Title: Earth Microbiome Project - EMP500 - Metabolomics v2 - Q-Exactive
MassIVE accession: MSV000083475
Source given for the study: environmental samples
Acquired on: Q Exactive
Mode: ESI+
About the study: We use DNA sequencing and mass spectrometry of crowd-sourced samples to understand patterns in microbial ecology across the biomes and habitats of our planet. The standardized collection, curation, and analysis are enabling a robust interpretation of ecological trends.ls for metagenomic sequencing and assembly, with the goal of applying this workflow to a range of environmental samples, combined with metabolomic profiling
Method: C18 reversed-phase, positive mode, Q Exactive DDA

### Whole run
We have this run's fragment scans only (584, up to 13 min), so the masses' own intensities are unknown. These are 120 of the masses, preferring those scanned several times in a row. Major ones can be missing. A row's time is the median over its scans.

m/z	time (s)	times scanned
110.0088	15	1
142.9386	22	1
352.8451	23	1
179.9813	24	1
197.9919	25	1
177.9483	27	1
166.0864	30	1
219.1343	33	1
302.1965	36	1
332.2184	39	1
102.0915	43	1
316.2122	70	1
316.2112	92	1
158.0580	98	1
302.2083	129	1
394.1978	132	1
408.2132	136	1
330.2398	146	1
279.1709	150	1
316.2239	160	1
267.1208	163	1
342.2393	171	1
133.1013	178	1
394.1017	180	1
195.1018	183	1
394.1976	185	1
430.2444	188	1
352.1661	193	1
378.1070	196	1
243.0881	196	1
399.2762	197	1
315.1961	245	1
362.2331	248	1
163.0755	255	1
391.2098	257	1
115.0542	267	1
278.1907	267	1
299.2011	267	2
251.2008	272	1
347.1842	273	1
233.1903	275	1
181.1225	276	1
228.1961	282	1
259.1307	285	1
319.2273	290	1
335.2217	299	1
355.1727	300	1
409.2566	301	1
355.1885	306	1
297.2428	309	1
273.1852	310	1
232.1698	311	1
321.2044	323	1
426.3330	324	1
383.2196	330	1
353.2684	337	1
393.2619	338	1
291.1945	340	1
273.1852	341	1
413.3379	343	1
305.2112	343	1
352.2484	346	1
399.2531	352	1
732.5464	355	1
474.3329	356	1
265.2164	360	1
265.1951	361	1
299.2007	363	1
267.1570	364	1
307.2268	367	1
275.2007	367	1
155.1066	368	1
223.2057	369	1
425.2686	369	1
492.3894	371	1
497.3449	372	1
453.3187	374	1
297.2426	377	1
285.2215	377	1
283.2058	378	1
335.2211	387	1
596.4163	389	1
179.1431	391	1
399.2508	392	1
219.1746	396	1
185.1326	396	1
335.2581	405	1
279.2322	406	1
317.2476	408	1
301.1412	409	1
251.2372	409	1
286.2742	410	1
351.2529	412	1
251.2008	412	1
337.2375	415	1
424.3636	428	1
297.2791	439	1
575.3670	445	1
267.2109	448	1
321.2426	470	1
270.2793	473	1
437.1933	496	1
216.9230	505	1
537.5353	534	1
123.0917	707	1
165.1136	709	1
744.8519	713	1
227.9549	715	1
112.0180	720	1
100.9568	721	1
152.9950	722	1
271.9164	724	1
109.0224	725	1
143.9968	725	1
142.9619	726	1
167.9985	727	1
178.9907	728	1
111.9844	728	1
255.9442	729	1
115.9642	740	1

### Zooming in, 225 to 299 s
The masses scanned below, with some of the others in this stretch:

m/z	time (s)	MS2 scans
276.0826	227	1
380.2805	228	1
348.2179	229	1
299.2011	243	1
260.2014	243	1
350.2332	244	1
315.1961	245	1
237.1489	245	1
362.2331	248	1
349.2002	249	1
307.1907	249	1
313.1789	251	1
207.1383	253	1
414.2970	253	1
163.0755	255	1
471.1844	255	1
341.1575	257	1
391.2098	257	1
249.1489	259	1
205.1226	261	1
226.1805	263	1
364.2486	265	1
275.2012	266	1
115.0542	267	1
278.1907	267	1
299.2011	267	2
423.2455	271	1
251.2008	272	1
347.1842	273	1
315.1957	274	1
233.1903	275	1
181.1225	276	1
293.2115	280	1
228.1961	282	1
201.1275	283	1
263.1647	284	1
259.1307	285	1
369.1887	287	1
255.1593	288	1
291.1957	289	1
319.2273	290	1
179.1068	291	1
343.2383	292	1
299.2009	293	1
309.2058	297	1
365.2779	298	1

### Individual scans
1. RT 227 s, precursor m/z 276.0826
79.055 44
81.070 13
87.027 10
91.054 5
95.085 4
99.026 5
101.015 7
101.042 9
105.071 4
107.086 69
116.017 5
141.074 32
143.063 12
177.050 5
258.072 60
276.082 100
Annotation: Mass differences fit H2O to 258.072. Tentative formulas, best first: C9H14N3O7+, score 0.77. If right, neutral C9H13N3O7, [M+H]+. Assuming C9H14N3O7+: fragment formulas: 258.072 C9H12N3O6+, 177.050 C5H9N2O5+, 107.086 C8H11+, 105.071 C8H9+, 95.085 C7H11+, 91.054 C7H7+, 81.070 C6H9+, 79.055 C6H7+. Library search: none.

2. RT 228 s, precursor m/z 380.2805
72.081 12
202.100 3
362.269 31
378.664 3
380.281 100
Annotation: Composition C22H38NO4+; not identified further. Confidence 0.97.
Peaks:
- 380.281 C22H38NO4+ precursor
- 362.269 C22H36NO3+
- 202.100 C13H14O2+•
- 72.081 C4H10N+
Ranked candidates:
- CCN1CC2(C)CC(O)CC3(C1)C2CCC12CCC(CC31)C(O)(CO)C2O as [M+H]+ (12%)
- 2,4-Dihydroxy-6-(8-pentadecenyl)benzoic acid, CCCCCCC=CCCCCCCCc1cc(O)cc(O)c1C(=O)O as [M+NH4]+ (6%)
- none of these (82%)

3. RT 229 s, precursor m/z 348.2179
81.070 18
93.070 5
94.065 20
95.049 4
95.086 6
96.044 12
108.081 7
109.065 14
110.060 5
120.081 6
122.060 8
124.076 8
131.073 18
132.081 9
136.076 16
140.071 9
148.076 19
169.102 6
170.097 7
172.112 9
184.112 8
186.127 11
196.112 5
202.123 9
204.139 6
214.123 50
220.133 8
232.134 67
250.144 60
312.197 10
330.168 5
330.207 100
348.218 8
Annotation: Ion C20H30NO4+, likely [M+H]+ of C20H29NO4; structure open. Confidence 0.82.
Peaks:
- 348.218 C20H30NO4+ precursor
- 330.207 C20H28NO3+
- 250.144 C14H20NO3+
- 232.134 C14H18NO2+
- 220.133 C13H18NO2+
- 214.123 C14H16NO+
- 204.139 C13H18NO+
- 202.123 C13H16NO+
- 186.127 C13H16N+
- 184.112 C13H14N+
- 172.112 C12H14N+
- 170.097 C12H12N+
- 169.102 C13H13+
- 148.076 C9H10NO+
- 140.071 C7H10NO2+
- 136.076 C8H10NO+
- 132.081 C9H10N+
- 131.073 C9H9N+•
- 124.076 C7H10NO+
- 122.060 C7H8NO+
- 120.081 C8H10N+
- 110.060 C6H8NO+
- 109.065 C7H9O+
- 108.081 C7H10N+
- 96.044 C5H6NO+
- 95.086 C7H11+
- 95.049 C6H7O+
- 94.065 C6H8N+
- 93.070 C7H9+
- 81.070 C6H9+
Ranked candidates for C20H29NO4 [M+H]+:
- [C-]#[N+]C(C)CC1CCC2OC3CC2(CC2OC4(CCCCC4)OC32)O1 (10%)
- N#CCCC1CCC2OCC34CCC2(CC3OC2(CCCCC2)O4)O1 (3%)
- none of these (87%)

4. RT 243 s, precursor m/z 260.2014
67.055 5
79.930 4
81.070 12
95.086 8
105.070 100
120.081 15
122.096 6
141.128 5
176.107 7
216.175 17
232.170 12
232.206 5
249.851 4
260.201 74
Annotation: Composition C17H26NO+; not identified further. Confidence 1.00.
Peaks:
- 260.201 C17H26NO+ precursor
- 232.206 C16H26N+
- 232.170 C15H22NO+
- 216.175 C15H22N+
- 176.107 C11H14NO+
- 141.128 C9H17O+
- 122.096 C8H12N+
- 120.081 C8H10N+
- 105.070 C8H9+
- 95.086 C7H11+
- 81.070 C6H9+
- 67.055 C5H7+

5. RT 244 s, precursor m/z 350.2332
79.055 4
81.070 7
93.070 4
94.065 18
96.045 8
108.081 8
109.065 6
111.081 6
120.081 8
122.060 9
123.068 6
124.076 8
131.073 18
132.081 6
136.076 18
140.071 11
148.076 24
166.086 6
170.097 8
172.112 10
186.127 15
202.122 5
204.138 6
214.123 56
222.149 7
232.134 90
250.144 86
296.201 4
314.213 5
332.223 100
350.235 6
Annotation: Composition C20H32NO4+; not identified further. Confidence 1.00.
Peaks:
- 350.235 C20H32NO4+ precursor
- 332.223 C20H30NO3+
- 296.201 C20H26NO+
- 250.144 C14H20NO3+
- 232.134 C14H18NO2+
- 222.149 C13H20NO2+
- 204.138 C13H18NO+
- 202.122 C13H16NO+
- 186.127 C13H16N+
- 172.112 C12H14N+
- 170.097 C12H12N+
- 166.086 C9H12NO2+
- 148.076 C9H10NO+
- 140.071 C7H10NO2+
- 136.076 C8H10NO+
- 132.081 C9H10N+
- 131.073 C9H9N+•
- 124.076 C7H10NO+
- 122.060 C7H8NO+
- 120.081 C8H10N+
- 111.081 C7H11O+
- 109.065 C7H9O+
- 108.081 C7H10N+
- 96.045 C5H6NO+
- 94.065 C6H8N+
- 93.070 C7H9+
- 81.070 C6H9+
- 79.055 C6H7+

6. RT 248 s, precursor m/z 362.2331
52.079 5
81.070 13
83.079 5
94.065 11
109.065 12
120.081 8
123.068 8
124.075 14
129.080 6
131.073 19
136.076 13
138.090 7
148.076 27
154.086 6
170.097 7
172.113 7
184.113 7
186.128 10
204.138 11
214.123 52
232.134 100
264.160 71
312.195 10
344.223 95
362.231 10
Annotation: Composition C21H32NO4+; not identified further. Confidence 0.99.
Peaks:
- 362.231 C21H32NO4+ precursor
- 344.223 C21H30NO3+
- 312.195 C20H26NO2+
- 264.160 C15H22NO3+
- 232.134 C14H18NO2+
- 214.123 C14H16NO+
- 204.138 C13H18NO+
- 186.128 C13H16N+
- 184.113 C13H14N+
- 170.097 C12H12N+
- 154.086 C8H12NO2+
- 148.076 C9H10NO+
- 136.076 C8H10NO+
- 131.073 C9H9N+•
- 124.075 C7H10NO+
- 120.081 C8H10N+
- 109.065 C7H9O+
- 94.065 C6H8N+
- 81.070 C6H9+
Ranked candidates for C21H31NO4 [M+H]+:
- CCCCCC(=O)CC=C1CCCC(=O)N1CC#CCCCC(=O)OC (11%)
- CCC=CCC(O)CC=C1C(=NOC)C=CC1CC=CCCCC(=O)O (9%)
- CCCCCC(=O)C=CC1C(=N)CC(=O)C1CC=CCCCC(=O)OC (in silico) (3%)
- none of these (77%)

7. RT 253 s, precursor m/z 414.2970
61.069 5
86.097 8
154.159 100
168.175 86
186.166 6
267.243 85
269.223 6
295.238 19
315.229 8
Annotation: Tentative formulas, best first: C21H40N3O5+, score 0.80. If right, neutral C21H39N3O5, [M+H]+. Assuming C21H40N3O5+: fragments: 315.229 C16H31N2O4+, 295.238 C17H31N2O2+, 269.223 C15H29N2O2+, 267.243 C16H31N2O+, 168.175 C11H22N+, 154.159 C10H20N+, 86.097 C5H12N+. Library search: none.

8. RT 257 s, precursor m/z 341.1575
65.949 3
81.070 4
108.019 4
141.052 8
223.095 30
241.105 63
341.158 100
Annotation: Ion C15H26NaO7+, likely [M+Na]+ of C15H26O7; structure open. Confidence 0.97.
Peaks:
- 341.158 C15H26NaO7+ precursor
- 241.105 C10H18NaO5+
- 223.095 C10H16NaO4+
- 141.052 C5H10NaO3+
- 81.070 C6H9+

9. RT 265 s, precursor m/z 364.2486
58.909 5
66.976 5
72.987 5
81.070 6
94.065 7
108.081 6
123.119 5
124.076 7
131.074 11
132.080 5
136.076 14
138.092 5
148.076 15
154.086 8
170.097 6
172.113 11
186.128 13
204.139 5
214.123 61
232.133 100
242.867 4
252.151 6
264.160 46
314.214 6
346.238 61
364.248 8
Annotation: Composition C21H34NO4+; not identified further. Confidence 1.00.
Peaks:
- 364.248 C21H34NO4+ precursor
- 346.238 C21H32NO3+
- 264.160 C15H22NO3+
- 232.133 C14H18NO2+
- 204.139 C13H18NO+
- 186.128 C13H16N+
- 172.113 C12H14N+
- 170.097 C12H12N+
- 154.086 C8H12NO2+
- 148.076 C9H10NO+
- 138.092 C8H12NO+
- 136.076 C8H10NO+
- 132.080 C9H10N+
- 131.074 C9H9N+•
- 124.076 C7H10NO+
- 108.081 C7H10N+
- 94.065 C6H8N+
- 81.070 C6H9+

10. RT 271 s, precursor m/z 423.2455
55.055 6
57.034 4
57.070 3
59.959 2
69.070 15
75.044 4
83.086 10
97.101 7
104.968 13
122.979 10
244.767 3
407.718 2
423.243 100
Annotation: Low-mass fragments fit 97.101 C7H13+, 83.086 C6H11+, 75.044 C3H7O2+, 69.070 C5H9+, 57.070 C4H9+, 57.034 C3H5O+, 55.055 C4H7+. Formula: undetermined. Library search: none.

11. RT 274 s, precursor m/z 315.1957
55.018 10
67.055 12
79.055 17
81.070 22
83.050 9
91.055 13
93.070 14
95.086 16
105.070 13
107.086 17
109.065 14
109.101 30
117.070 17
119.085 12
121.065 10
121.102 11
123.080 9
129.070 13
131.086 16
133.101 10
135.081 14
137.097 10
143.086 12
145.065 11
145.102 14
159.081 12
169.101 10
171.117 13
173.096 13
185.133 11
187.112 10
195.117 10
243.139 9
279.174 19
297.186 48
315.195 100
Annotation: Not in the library, but it fragments like 7-Keto-dehydroepiandrosterone (CC12CCC3C(C(=O)C=C4CC(O)CCC43C)C1CCC2=O) offset by +12.0000 = +C. Ion C20H27O3+, neutral C20H26O3. The scaffold is a hypothesis.
Peaks:
- 315.195 C20H27O3+ precursor
- 297.186 C20H25O2+
- 279.174 C20H23O+
- 243.139 C16H19O2+
- 195.117 C15H15+
- 187.112 C13H15O+
- 171.117 C13H15+
- 169.101 C13H13+
- 145.102 C11H13+
- 145.065 C10H9O+
- 143.086 C11H11+
- 135.081 C9H11O+
- 133.101 C10H13+
- 131.086 C10H11+
- 129.070 C10H9+
- 121.102 C9H13+
- 121.065 C8H9O+
- 119.085 C9H11+
- 117.070 C9H9+
- 109.101 C8H13+
- 109.065 C7H9O+
- 107.086 C8H11+
- 105.070 C8H9+
- 95.086 C7H11+
- 93.070 C7H9+
- 91.055 C7H7+
- 81.070 C6H9+
- 79.055 C6H7+
- 67.055 C5H7+
- 55.018 C3H3O+

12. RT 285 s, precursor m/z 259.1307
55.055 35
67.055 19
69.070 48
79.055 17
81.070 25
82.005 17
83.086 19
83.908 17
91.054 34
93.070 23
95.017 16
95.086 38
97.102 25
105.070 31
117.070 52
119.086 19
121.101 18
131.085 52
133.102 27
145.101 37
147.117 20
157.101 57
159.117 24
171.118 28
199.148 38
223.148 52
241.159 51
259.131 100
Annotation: Composition C14H20NaO3+; not identified further. Another ion of the same compound would help confirm this. Confidence 0.93.
Peaks:
- 259.131 C14H20NaO3+ precursor
- 171.118 C13H15+
- 159.117 C12H15+
- 157.101 C12H13+
- 147.117 C11H15+
- 145.101 C11H13+
- 133.102 C10H13+
- 131.085 C10H11+
- 121.101 C9H13+
- 119.086 C9H11+
- 117.070 C9H9+
- 105.070 C8H9+
- 97.102 C7H13+
- 95.086 C7H11+
- 93.070 C7H9+
- 91.054 C7H7+
- 83.086 C6H11+
- 82.005 C4H2O2+•
- 81.070 C6H9+
- 79.055 C6H7+
- 69.070 C5H9+
- 67.055 C5H7+
- 55.055 C4H7+

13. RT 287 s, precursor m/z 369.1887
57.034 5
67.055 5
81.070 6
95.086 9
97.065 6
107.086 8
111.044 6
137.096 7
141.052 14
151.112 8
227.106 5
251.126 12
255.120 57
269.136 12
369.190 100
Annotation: Ion C17H30NaO7+, likely [M+Na]+ of C17H30O7; structure open. This scan alone may not settle the call. Confidence 0.92.
Peaks:
- 369.190 C17H30NaO7+ precursor
- 269.136 C12H22NaO5+
- 255.120 C11H20NaO5+
- 251.126 C12H20NaO4+
- 227.106 C15H15O2+
- 151.112 C10H15O+
- 141.052 C5H10NaO3+
- 137.096 C9H13O+
- 111.044 C6H7O2+
- 107.086 C8H11+
- 97.065 C6H9O+
- 95.086 C7H11+
- 81.070 C6H9+
- 67.055 C5H7+
- 57.034 C3H5O+

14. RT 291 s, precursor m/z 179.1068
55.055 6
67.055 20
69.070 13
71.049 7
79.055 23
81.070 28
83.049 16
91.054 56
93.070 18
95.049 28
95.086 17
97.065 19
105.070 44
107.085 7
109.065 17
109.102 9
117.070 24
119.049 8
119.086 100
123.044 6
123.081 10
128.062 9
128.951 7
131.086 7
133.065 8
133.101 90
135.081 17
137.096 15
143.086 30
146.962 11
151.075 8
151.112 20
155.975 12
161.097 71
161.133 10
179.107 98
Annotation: Ion C11H15O2+, likely [M+H]+ of C11H14O2; structure open. Confidence 0.74.
Peaks:
- 179.107 C11H15O2+ precursor
- 161.097 C11H13O+
- 151.112 C10H15O+
- 151.075 C9H11O2+
- 143.086 C11H11+
- 137.096 C9H13O+
- 135.081 C9H11O+
- 133.101 C10H13+
- 133.065 C9H9O+
- 131.086 C10H11+
- 123.081 C8H11O+
- 123.044 C7H7O2+
- 119.086 C9H11+
- 119.049 C8H7O+
- 117.070 C9H9+
- 109.102 C8H13+
- 109.065 C7H9O+
- 107.085 C8H11+
- 105.070 C8H9+
- 97.065 C6H9O+
- 95.086 C7H11+
- 95.049 C6H7O+
- 93.070 C7H9+
- 91.054 C7H7+
- 83.049 C5H7O+
- 81.070 C6H9+
- 79.055 C6H7+
- 71.049 C4H7O+
- 69.070 C5H9+
- 67.055 C5H7+
- 55.055 C4H7+
Ranked candidates:
- Loliolide, CC1(C)CC(O)CC2(C)OC(=O)C=C12 as [M+H-H2O]+ (19%)
- 4a,7-dimethyl-6,8a-dihydro-5H-chromen-2-one, CC1=CC2OC(=O)C=CC2(C)CC1 as [M+H]+ (4%)
- none of these (77%)

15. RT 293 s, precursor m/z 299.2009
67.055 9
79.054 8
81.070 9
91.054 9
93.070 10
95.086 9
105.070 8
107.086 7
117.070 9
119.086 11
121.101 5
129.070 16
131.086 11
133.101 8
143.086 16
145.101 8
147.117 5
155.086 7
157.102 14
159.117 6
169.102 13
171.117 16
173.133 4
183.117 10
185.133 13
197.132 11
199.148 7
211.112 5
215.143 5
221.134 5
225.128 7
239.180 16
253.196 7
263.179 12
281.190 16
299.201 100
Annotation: Composition C20H27O2+; not identified further. Confidence 1.00.
Peaks:
- 299.201 C20H27O2+ precursor
- 281.190 C20H25O+
- 263.179 C20H23+
- 253.196 C19H25+
- 239.180 C18H23+
- 225.128 C16H17O+
- 221.134 C17H17+
- 215.143 C15H19O+
- 211.112 C15H15O+
- 199.148 C15H19+
- 197.132 C15H17+
- 185.133 C14H17+
- 183.117 C14H15+
- 173.133 C13H17+
- 171.117 C13H15+
- 169.102 C13H13+
- 159.117 C12H15+
- 157.102 C12H13+
- 155.086 C12H11+
- 147.117 C11H15+
- 145.101 C11H13+
- 143.086 C11H11+
- 133.101 C10H13+
- 131.086 C10H11+
- 129.070 C10H9+
- 121.101 C9H13+
- 119.086 C9H11+
- 117.070 C9H9+
- 107.086 C8H11+
- 105.070 C8H9+
- 95.086 C7H11+
- 93.070 C7H9+
- 91.054 C7H7+
- 81.070 C6H9+
- 79.054 C6H7+
- 67.055 C5H7+

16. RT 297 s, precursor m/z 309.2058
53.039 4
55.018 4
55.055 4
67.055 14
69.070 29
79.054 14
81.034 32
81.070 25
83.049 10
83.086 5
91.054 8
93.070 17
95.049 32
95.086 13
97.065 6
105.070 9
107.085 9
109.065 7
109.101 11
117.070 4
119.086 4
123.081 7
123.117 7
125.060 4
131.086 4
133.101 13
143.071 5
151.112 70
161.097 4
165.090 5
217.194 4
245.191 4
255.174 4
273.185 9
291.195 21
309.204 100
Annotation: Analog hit: FA 18:3;O | [M+H]+ | delta +13.9793 | +O -H2. So [M+H]+ of C18H28O4. Treat the relationship as a lead only.
Peaks:
- 309.204 C18H29O4+ precursor
- 291.195 C18H27O3+
- 273.185 C18H25O2+
- 165.090 C10H13O2+
- 161.097 C11H13O+
- 151.112 C10H15O+
- 133.101 C10H13+
- 131.086 C10H11+
- 125.060 C7H9O2+
- 123.117 C9H15+
- 123.081 C8H11O+
- 119.086 C9H11+
- 117.070 C9H9+
- 109.101 C8H13+
- 109.065 C7H9O+
- 107.085 C8H11+
- 105.070 C8H9+
- 97.065 C6H9O+
- 95.086 C7H11+
- 95.049 C6H7O+
- 93.070 C7H9+
- 91.054 C7H7+
- 83.086 C6H11+
- 83.049 C5H7O+
- 81.070 C6H9+
- 81.034 C5H5O+
- 79.054 C6H7+
- 69.070 C5H9+
- 67.055 C5H7+
- 55.055 C4H7+

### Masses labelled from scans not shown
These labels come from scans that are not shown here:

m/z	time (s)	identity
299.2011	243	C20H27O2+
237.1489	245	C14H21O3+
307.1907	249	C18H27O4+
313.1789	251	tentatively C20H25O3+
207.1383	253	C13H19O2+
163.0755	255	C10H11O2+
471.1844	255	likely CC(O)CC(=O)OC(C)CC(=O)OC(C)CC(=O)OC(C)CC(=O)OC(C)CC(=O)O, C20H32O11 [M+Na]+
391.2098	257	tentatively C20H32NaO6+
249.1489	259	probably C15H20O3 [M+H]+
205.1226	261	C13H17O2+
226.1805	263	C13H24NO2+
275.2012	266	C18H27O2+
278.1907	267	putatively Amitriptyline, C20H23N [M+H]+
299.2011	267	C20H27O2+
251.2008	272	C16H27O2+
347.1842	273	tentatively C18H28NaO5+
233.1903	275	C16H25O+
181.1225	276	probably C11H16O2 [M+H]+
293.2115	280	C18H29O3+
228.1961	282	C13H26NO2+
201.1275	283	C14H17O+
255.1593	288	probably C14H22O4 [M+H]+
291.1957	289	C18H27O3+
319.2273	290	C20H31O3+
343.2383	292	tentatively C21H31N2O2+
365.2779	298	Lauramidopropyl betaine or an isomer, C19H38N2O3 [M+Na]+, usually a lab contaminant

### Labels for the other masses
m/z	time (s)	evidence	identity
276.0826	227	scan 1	not assigned
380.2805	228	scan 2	C22H38NO4+
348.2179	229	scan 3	probably C20H29NO4 [M+H]+
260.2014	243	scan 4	C17H26NO+
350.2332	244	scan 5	C20H32NO4+
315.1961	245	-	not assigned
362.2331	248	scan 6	C21H32NO4+
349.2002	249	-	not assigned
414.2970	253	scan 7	not assigned
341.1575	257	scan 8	probably C15H26O7 [M+Na]+
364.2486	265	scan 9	C21H34NO4+
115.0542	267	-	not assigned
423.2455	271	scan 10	not assigned
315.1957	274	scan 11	C20H27O3+
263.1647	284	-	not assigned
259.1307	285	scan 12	probably C14H20NaO3+
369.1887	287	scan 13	probably C17H30O7 [M+Na]+
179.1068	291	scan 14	probably C11H14O2 [M+H]+
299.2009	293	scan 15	C20H27O2+
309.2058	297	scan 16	probably C18H28O4 [M+H]+